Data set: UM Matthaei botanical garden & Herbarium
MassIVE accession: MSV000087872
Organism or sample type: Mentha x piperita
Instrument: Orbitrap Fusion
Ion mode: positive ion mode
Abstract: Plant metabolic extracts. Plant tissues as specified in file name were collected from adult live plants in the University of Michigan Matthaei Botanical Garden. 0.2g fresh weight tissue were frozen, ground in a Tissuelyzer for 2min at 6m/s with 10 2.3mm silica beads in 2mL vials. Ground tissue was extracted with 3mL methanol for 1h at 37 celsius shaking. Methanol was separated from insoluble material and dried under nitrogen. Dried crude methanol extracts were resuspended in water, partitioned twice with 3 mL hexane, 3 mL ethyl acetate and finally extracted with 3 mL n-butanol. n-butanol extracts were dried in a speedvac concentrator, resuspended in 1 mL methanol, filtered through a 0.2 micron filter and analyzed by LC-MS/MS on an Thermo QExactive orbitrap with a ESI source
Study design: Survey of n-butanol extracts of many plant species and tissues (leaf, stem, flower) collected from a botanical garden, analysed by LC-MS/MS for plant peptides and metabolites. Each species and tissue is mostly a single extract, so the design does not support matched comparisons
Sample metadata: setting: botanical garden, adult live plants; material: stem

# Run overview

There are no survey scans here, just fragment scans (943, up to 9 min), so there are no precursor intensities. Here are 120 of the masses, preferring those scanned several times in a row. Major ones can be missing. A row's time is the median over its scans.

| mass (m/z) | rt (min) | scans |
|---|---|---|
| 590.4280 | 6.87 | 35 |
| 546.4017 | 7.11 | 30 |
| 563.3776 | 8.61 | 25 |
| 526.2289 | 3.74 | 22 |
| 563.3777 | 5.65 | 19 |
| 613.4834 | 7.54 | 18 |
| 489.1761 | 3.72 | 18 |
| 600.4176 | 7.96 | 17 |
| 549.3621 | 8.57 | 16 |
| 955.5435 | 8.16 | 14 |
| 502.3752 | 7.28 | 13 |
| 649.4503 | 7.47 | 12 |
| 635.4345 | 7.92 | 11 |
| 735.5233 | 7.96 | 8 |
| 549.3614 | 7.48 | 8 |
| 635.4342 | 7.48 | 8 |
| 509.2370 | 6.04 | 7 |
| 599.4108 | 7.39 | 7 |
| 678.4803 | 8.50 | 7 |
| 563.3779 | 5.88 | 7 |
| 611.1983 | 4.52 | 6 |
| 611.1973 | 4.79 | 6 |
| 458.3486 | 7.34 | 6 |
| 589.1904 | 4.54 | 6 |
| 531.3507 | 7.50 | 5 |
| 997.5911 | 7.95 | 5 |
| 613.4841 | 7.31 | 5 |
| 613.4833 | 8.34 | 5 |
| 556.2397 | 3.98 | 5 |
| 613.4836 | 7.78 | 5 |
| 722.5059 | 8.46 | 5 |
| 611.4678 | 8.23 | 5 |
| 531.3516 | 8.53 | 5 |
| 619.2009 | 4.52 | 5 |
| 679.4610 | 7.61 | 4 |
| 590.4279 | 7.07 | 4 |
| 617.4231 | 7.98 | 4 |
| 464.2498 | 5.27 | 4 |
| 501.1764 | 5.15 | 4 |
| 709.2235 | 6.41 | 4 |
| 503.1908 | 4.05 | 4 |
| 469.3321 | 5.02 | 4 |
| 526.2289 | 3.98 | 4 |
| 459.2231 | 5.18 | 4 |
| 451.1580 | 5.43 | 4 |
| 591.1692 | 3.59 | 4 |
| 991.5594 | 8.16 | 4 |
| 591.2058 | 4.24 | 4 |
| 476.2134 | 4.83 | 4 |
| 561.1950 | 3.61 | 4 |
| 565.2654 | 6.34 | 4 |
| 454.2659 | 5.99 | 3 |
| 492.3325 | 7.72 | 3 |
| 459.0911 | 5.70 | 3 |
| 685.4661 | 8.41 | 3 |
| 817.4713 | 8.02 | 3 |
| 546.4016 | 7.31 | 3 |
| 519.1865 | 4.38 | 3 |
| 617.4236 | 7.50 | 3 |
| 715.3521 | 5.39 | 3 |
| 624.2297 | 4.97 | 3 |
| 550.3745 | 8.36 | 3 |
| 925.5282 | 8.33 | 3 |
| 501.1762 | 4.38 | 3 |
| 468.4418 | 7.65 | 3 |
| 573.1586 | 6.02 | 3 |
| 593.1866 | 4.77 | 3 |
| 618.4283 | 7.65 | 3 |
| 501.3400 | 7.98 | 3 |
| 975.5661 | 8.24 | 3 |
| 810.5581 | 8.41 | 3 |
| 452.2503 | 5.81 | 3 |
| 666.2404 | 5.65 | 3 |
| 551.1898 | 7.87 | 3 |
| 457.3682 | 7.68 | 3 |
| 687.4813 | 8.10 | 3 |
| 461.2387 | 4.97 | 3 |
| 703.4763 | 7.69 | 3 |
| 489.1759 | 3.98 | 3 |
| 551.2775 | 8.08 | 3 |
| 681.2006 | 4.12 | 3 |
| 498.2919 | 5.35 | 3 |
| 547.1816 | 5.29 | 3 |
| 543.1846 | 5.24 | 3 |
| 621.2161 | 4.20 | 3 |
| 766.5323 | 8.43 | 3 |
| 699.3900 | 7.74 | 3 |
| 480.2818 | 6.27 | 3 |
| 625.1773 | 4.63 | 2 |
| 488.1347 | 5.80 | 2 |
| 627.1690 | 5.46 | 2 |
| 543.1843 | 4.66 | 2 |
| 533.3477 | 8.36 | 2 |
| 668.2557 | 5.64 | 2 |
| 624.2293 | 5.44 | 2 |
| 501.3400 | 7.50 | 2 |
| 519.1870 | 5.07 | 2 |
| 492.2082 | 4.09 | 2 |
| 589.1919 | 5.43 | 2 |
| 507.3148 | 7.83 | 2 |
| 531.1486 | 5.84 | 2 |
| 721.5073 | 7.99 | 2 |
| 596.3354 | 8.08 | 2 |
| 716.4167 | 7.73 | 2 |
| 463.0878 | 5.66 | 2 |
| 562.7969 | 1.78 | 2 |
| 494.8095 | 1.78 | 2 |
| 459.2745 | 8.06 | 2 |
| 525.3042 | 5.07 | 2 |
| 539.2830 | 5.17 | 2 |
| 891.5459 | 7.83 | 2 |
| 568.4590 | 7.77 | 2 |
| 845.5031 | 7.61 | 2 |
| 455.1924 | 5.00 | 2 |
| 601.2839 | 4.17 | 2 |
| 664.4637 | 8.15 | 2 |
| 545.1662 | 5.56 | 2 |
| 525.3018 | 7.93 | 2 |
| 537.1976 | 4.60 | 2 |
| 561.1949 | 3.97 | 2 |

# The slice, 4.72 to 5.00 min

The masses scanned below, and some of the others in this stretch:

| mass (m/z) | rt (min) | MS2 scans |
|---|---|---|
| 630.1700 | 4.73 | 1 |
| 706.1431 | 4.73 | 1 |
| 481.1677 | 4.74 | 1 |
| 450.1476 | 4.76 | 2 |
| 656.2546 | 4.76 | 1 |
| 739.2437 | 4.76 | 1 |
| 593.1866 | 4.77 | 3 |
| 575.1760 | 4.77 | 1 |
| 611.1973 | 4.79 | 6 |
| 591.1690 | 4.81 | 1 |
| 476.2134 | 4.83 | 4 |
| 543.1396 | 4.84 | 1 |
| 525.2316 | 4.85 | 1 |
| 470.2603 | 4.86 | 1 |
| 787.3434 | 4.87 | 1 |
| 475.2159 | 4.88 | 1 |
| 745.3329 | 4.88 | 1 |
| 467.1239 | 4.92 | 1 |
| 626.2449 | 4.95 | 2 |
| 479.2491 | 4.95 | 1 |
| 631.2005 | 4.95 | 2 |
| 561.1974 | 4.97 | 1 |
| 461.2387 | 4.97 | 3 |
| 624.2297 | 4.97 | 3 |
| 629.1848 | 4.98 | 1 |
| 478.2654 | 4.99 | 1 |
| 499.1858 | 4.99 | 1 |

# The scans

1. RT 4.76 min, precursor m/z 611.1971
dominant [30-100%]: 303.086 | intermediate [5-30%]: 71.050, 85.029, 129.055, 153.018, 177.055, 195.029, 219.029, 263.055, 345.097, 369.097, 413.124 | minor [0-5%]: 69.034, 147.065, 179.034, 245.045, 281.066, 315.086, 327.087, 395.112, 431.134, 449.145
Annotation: [M+H]+ of C28H34O15: Neohesperidin, COc1ccc(C2CC(=O)c3c(O)cc(OC4OC(CO)C(O)C(O)C4OC4OC(C)C(O)C(O)C4O)cc3O2)cc1O, or an isomer much like it. (p = 1.00). Class: Flavonoids.
Peaks:
  71.050 C4H7O+
  85.029 C4H5O2+
  129.055 C6H9O3+
  153.018 C7H5O4+
  177.055 C10H9O3+
  195.029 C9H7O5+
  219.029 C11H7O5+
  263.055 C13H11O6+
  281.066 C13H13O7+
  303.086 C16H15O6+
  315.086 C17H15O6+
  345.097 C18H17O7+
  369.097 C20H17O7+
  413.124 C22H21O8+

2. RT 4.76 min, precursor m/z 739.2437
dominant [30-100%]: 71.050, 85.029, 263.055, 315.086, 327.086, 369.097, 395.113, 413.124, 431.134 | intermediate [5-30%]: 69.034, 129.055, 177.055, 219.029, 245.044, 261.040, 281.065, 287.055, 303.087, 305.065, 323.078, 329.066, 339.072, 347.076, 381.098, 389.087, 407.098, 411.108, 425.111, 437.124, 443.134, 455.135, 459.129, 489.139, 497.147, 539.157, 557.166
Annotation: Best ion formula, uncertain: C34H43O18+. (p = 0.76).
Peaks:
  69.034 C4H5O+
  71.050 C4H7O+
  85.029 C4H5O2+
  129.055 C6H9O3+
  177.055 C10H9O3+
  219.029 C11H7O5+
  245.044 C13H9O5+
  261.040 C13H9O6+
  263.055 C13H11O6+
  281.065 C13H13O7+
  287.055 C15H11O6+
  303.087 C16H15O6+
  305.065 C15H13O7+
  315.086 C17H15O6+
  323.078 C15H15O8+
  327.086 C18H15O6+
  329.066 C17H13O7+
  339.072 C15H15O9+
  347.076 C17H15O8+
  369.097 C20H17O7+
  381.098 C21H17O7+
  389.087 C19H17O9+
  395.113 C22H19O7+
  407.098 C19H19O10+
  411.108 C22H19O8+
  413.124 C22H21O8+
  431.134 C22H23O9+
  437.124 C24H21O8+
  443.134 C23H23O9+
  455.135 C24H23O9+
  459.129 C23H23O10+
  489.139 C24H25O11+
  557.166 C28H29O12+

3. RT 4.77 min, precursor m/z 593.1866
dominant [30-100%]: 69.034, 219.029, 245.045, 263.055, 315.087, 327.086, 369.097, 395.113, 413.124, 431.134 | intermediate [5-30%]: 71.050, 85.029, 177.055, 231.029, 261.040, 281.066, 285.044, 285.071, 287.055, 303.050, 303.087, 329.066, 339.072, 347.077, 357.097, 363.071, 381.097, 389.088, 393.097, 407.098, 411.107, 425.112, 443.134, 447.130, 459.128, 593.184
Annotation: The ion is C28H33O14+. (p = 1.00).
Peaks:
  69.034 C4H5O+
  71.050 C4H7O+
  85.029 C4H5O2+
  177.055 C10H9O3+
  219.029 C11H7O5+
  231.029 C12H7O5+
  245.045 C13H9O5+
  261.040 C13H9O6+
  263.055 C13H11O6+
  281.066 C13H13O7+
  287.055 C15H11O6+
  303.050 C15H11O7+
  303.087 C16H15O6+
  315.087 C17H15O6+
  327.086 C18H15O6+
  329.066 C17H13O7+
  339.072 C15H15O9+
  347.077 C17H15O8+
  357.097 C19H17O7+
  363.071 C17H15O9+
  369.097 C20H17O7+
  381.097 C21H17O7+
  389.088 C19H17O9+
  395.113 C22H19O7+
  407.098 C19H19O10+
  413.124 C22H21O8+
  431.134 C22H23O9+
  443.134 C23H23O9+
  447.130 C22H23O10+
  459.128 C23H23O10+
  593.184 C28H33O14+ (precursor)

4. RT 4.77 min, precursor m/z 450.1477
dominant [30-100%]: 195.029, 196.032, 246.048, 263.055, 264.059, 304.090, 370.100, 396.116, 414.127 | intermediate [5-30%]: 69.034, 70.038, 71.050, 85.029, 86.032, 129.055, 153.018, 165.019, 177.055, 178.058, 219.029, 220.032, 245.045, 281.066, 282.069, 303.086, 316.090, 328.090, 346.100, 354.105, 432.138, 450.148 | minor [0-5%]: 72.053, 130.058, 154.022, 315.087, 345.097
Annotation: Reads as metal adduct ion. (p = 0.55)

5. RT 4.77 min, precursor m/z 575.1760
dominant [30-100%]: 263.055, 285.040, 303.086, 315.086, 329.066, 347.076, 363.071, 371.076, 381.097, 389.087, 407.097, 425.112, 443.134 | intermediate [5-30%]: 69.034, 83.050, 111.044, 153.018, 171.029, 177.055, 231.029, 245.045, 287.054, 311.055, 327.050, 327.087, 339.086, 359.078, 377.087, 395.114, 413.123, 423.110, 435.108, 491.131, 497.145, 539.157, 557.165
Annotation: Best ion formula, uncertain: C28H31O13+. (p = 0.86).
Peaks:
  69.034 C4H5O+
  83.050 C5H7O+
  111.044 C6H7O2+
  153.018 C7H5O4+
  171.029 C7H7O5+
  177.055 C10H9O3+
  231.029 C12H7O5+
  245.045 C13H9O5+
  263.055 C13H11O6+
  285.040 C15H9O6+
  303.086 C16H15O6+
  311.055 C17H11O6+
  315.086 C17H15O6+
  327.050 C17H11O7+
  327.087 C18H15O6+
  329.066 C17H13O7+
  339.086 C19H15O6+
  347.076 C17H15O8+
  359.078 C18H15O8+
  363.071 C17H15O9+
  371.076 C19H15O8+
  377.087 C18H17O9+
  381.097 C21H17O7+
  389.087 C19H17O9+
  395.114 C22H19O7+
  407.097 C19H19O10+
  413.123 C22H21O8+
  443.134 C23H23O9+
  497.145 C26H25O10+ loss of C2H6O3
  539.157 C28H27O11+ loss of 2 H2O
  557.165 C28H29O12+ loss of H2O

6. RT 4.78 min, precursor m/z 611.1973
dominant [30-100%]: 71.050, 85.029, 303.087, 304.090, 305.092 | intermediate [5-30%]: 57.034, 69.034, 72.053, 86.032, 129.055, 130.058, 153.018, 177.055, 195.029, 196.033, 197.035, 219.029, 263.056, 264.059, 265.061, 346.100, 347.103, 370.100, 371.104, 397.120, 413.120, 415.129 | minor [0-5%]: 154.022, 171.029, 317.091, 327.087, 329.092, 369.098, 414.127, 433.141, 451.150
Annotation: The ion is C28H35O15+. (p = 1.00).
Peaks:
  57.034 C3H5O+
  69.034 C4H5O+
  71.050 C4H7O+
  85.029 C4H5O2+
  129.055 C6H9O3+
  153.018 C7H5O4+
  171.029 C7H7O5+
  177.055 C10H9O3+
  195.029 C9H7O5+
  219.029 C11H7O5+
  263.056 C13H11O6+
  303.087 C16H15O6+
  304.090 C23H12O+•
  327.087 C18H15O6+
  369.098 C20H17O7+
  397.120 C11H25O15+

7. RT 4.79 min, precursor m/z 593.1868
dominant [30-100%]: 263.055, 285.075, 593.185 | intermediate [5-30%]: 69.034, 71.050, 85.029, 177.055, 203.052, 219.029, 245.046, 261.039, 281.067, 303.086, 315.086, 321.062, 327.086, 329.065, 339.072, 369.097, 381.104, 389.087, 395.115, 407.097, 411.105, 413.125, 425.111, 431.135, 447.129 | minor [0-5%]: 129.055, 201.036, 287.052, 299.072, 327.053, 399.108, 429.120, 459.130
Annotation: C28H33O14+; most likely C28H32O14 as [M+H]+. No structure assigned. (p = 0.73).
Peaks:
  69.034 C4H5O+
  71.050 C4H7O+
  85.029 C4H5O2+
  129.055 C6H9O3+
  177.055 C10H9O3+
  219.029 C11H7O5+
  245.046 C13H9O5+
  261.039 C13H9O6+
  263.055 C13H11O6+
  281.067 C13H13O7+
  285.075 C16H13O5+
  299.072 C20H11O3+
  303.086 C16H15O6+
  315.086 C17H15O6+
  327.086 C18H15O6+
  329.065 C17H13O7+
  339.072 C15H15O9+
  369.097 C20H17O7+
  381.104 C14H21O12+
  389.087 C19H17O9+
  399.108 C21H19O8+
  407.097 C19H19O10+
  413.125 C22H21O8+
  429.120 C22H21O9+
  431.135 C22H23O9+
  447.129 C22H23O10+
  459.130 C23H23O10+
  593.185 C28H33O14+ (precursor)

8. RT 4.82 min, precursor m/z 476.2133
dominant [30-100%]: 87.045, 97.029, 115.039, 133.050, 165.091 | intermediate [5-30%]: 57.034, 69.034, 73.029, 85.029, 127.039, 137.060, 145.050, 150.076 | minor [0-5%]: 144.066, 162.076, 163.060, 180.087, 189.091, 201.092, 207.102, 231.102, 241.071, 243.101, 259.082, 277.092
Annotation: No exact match. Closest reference: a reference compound, CC(C)=CCc1cc(OC2OC(COC3OCC(O)(CO)C3O)C(O)C(O)C2O)ccc1O ([M+NH4]+ 490.2283), shifted by -14.0157 (-CH2). Likely C21H30O11, observed as [M+NH4]+. Reads as one CH2 fewer (demethylated form or lower homolog). The scaffold is a hypothesis.
Peaks:
  57.034 C3H5O+
  69.034 C4H5O+
  73.029 C3H5O2+
  85.029 C4H5O2+
  87.045 C4H7O2+
  97.029 C5H5O2+
  115.039 C5H7O3+
  127.039 C6H7O3+
  133.050 C5H9O4+
  145.050 C6H9O4+
  150.076 C5H12NO4+
  163.060 C6H11O5+
  165.091 C10H13O2+
  180.087 C6H14NO5+
  189.091 C12H13O2+
  207.102 C12H15O3+
  231.102 C14H15O3+
  241.071 C11H13O6+
  259.082 C11H15O7+
  277.092 C11H17O8+

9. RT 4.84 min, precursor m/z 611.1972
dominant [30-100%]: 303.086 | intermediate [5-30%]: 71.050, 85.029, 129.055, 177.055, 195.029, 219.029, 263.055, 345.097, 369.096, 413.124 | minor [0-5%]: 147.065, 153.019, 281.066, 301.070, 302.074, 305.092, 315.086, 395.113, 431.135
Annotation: Tentatively Hesperidin, COc1ccc(C2CC(=O)c3c(O)cc(OC4OC(COC5OC(C)C(O)C(O)C5O)C(O)C(O)C4O)cc3O2)cc1O or a related isomer (C28H34O15, [M+H]+). (p = 0.50). Class: Flavonoids.
Peaks:
  71.050 C4H7O+
  85.029 C4H5O2+
  129.055 C6H9O3+
  153.019 C7H5O4+
  177.055 C10H9O3+
  195.029 C9H7O5+
  219.029 C11H7O5+
  263.055 C13H11O6+
  303.086 C16H15O6+
  345.097 C18H17O7+
  413.124 C22H21O8+

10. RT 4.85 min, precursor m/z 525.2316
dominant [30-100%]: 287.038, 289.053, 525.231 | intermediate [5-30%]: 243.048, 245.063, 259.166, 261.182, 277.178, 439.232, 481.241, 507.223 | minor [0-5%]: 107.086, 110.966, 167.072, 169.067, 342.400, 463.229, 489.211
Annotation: C24H38NaO11+; most likely C24H38O11 as [M+Na]+. No structure assigned. (p = 0.93).
Peaks:
  243.048 C8H12NaO7+
  245.063 C8H14NaO7+
  261.182 C15H26NaO2+
  277.178 C15H26NaO3+
  287.038 C9H12NaO9+
  289.053 C9H14NaO9+
  439.232 C21H36NaO8+ loss of C3H2O3
  481.241 C23H38NaO9+ loss of CO2
  507.223 C24H36NaO10+ loss of H2O
  525.231 C24H38NaO11+ (precursor)

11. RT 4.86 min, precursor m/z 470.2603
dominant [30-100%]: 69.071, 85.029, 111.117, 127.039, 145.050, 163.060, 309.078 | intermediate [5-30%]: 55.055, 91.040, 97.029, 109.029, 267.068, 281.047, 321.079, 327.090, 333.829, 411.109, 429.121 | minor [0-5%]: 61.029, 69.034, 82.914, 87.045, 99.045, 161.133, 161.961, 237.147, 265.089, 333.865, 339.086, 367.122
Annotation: C20H40NO11+; most likely C20H36O11 as [M+NH4]+. No structure assigned. (p = 0.97). Class: Fatty Acyls.
Peaks:
  55.055 C4H7+
  69.071 C5H9+
  85.029 C4H5O2+
  91.040 C3H7O3+
  97.029 C5H5O2+
  109.029 C6H5O2+
  111.117 C8H15+
  127.039 C6H7O3+
  145.050 C6H9O4+
  163.060 C6H11O5+

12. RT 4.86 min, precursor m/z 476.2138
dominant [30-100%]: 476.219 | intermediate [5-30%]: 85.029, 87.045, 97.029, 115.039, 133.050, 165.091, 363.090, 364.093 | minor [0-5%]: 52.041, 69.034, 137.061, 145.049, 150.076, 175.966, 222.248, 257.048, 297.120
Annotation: By mass alone: 137.061 C8H9O2+, 133.050 C5H9O4+, 115.039 C5H7O3+, 97.029 C5H5O2+, 87.045 C4H7O2+, 85.029 C4H5O2+. No confident formula. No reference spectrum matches.

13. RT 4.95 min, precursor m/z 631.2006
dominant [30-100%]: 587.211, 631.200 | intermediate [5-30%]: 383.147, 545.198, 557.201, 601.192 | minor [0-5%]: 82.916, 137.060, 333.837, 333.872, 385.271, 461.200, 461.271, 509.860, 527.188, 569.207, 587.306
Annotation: C29H36NaO14+; most likely C29H36O14 as [M+Na]+. No structure assigned. (p = 0.96).
Peaks:
  383.147 C20H24NaO6+
  557.201 C27H34NaO11+ loss of C2H2O3
  587.211 C28H36NaO12+ loss of CO2
  601.192 C28H34NaO13+ loss of CH2O
  631.200 C29H36NaO14+ (precursor)

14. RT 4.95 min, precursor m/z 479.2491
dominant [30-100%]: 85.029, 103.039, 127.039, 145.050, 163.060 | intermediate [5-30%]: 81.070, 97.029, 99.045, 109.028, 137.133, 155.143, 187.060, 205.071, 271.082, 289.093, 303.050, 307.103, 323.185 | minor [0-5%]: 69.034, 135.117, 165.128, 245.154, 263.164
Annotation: The ion is C22H39O11+. (p = 0.90).
Peaks:
  81.070 C6H9+
  85.029 C4H5O2+
  97.029 C5H5O2+
  99.045 C5H7O2+
  103.039 C4H7O3+
  109.028 C6H5O2+
  127.039 C6H7O3+
  137.133 C10H17+
  145.050 C6H9O4+
  155.143 C10H19O+
  163.060 C6H11O5+
  187.060 C8H11O5+
  205.071 C8H13O6+
  289.093 C12H17O8+
  307.103 C12H19O9+

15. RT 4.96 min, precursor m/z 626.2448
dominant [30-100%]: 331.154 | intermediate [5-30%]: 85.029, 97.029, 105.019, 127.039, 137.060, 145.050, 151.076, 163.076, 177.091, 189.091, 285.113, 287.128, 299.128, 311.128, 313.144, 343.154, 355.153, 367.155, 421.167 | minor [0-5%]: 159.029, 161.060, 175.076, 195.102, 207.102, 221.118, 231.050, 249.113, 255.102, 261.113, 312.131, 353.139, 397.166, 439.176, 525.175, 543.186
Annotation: Appears at about the same time as scan 13, and the two masses fit one molecule, C29H36O14, as [M+Na]+ there and [M+NH4]+ here. The ion is then C29H40NO14+.
Peaks:
  85.029 C4H5O2+
  97.029 C5H5O2+
  105.019 C3H5O4+
  127.039 C6H7O3+
  137.060 C8H9O2+
  145.050 C6H9O4+
  151.076 C9H11O2+
  159.029 C6H7O5+
  163.076 C10H11O2+
  175.076 C11H11O2+
  177.091 C11H13O2+
  189.091 C12H13O2+
  207.102 C12H15O3+
  221.118 C13H17O3+
  231.050 C9H11O7+
  249.113 C14H17O4+
  285.113 C17H17O4+
  287.128 C17H19O4+
  299.128 C18H19O4+
  311.128 C19H19O4+
  313.144 C19H21O4+
  331.154 C19H23O5+
  343.154 C20H23O5+
  367.155 C22H23O5+
  543.186 C28H31O11+
Chance of each structure for C29H36O14 [M+NH4]+:
  0.21 COc1cc(C2Oc3c(OC)cc(CCCO)cc3C2COC2OC(COC(=O)CC(=O)O)C(O)C(O)C2O)ccc1O (in silico)
  0.79 not listed

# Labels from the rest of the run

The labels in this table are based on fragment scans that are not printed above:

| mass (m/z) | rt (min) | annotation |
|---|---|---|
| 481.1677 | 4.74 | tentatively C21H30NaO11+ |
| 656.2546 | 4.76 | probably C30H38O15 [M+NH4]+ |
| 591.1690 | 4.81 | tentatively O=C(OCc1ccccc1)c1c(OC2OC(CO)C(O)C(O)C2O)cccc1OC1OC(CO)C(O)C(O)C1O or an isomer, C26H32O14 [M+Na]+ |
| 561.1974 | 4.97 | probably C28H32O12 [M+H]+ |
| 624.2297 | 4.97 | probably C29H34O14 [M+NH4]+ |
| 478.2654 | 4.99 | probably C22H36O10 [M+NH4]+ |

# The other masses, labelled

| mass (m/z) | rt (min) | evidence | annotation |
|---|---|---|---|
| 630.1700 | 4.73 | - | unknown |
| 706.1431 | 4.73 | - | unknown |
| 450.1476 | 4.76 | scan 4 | probably a metal adduct ion |
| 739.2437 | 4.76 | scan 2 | tentatively C34H43O18+ |
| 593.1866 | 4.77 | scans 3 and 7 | probably C28H32O14 [M+H]+ |
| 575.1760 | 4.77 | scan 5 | tentatively C28H31O13+ |
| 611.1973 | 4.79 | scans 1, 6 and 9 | Neohesperidin or an isomer, C28H34O15 [M+H]+ |
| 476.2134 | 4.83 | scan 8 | probably C21H30O11 [M+NH4]+ |
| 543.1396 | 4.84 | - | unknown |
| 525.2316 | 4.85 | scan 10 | probably C24H38O11 [M+Na]+ |
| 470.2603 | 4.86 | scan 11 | probably C20H36O11 [M+NH4]+ |
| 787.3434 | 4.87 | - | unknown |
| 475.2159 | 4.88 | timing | probably [M+Na]+ of the molecule that gives 470.2603 (C20H36O11) |
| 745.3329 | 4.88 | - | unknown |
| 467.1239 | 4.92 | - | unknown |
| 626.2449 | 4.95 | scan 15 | probably C29H36O14 [M+NH4]+ |
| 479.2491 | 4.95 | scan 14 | C22H39O11+ |
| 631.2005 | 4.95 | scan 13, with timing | probably [M+Na]+ of the molecule that gives 626.2449 (C29H36O14) |
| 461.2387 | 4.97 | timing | probably [M+H]+ of the molecule that gives 478.2654 (C22H36O10) |
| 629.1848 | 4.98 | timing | probably [M+Na]+ of the molecule that gives 624.2297 (C29H34O14) |
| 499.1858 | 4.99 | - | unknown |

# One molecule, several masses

- At 4.86 min, 2 masses probably come from one molecule, C20H36O11: 470.2603 [M+NH4]+ and 475.2159 [M+Na]+.
- At 4.95 min, 2 masses probably come from one molecule, C29H36O14: 626.2449 [M+NH4]+ and 631.2005 [M+Na]+.
- At 4.97 min, 2 masses probably come from one molecule, C29H34O14: 624.2297 [M+NH4]+ and 629.1848 [M+Na]+.
- At 4.99 min, 2 masses probably come from one molecule, C22H36O10: 478.2654 [M+NH4]+ and 461.2387 [M+H]+.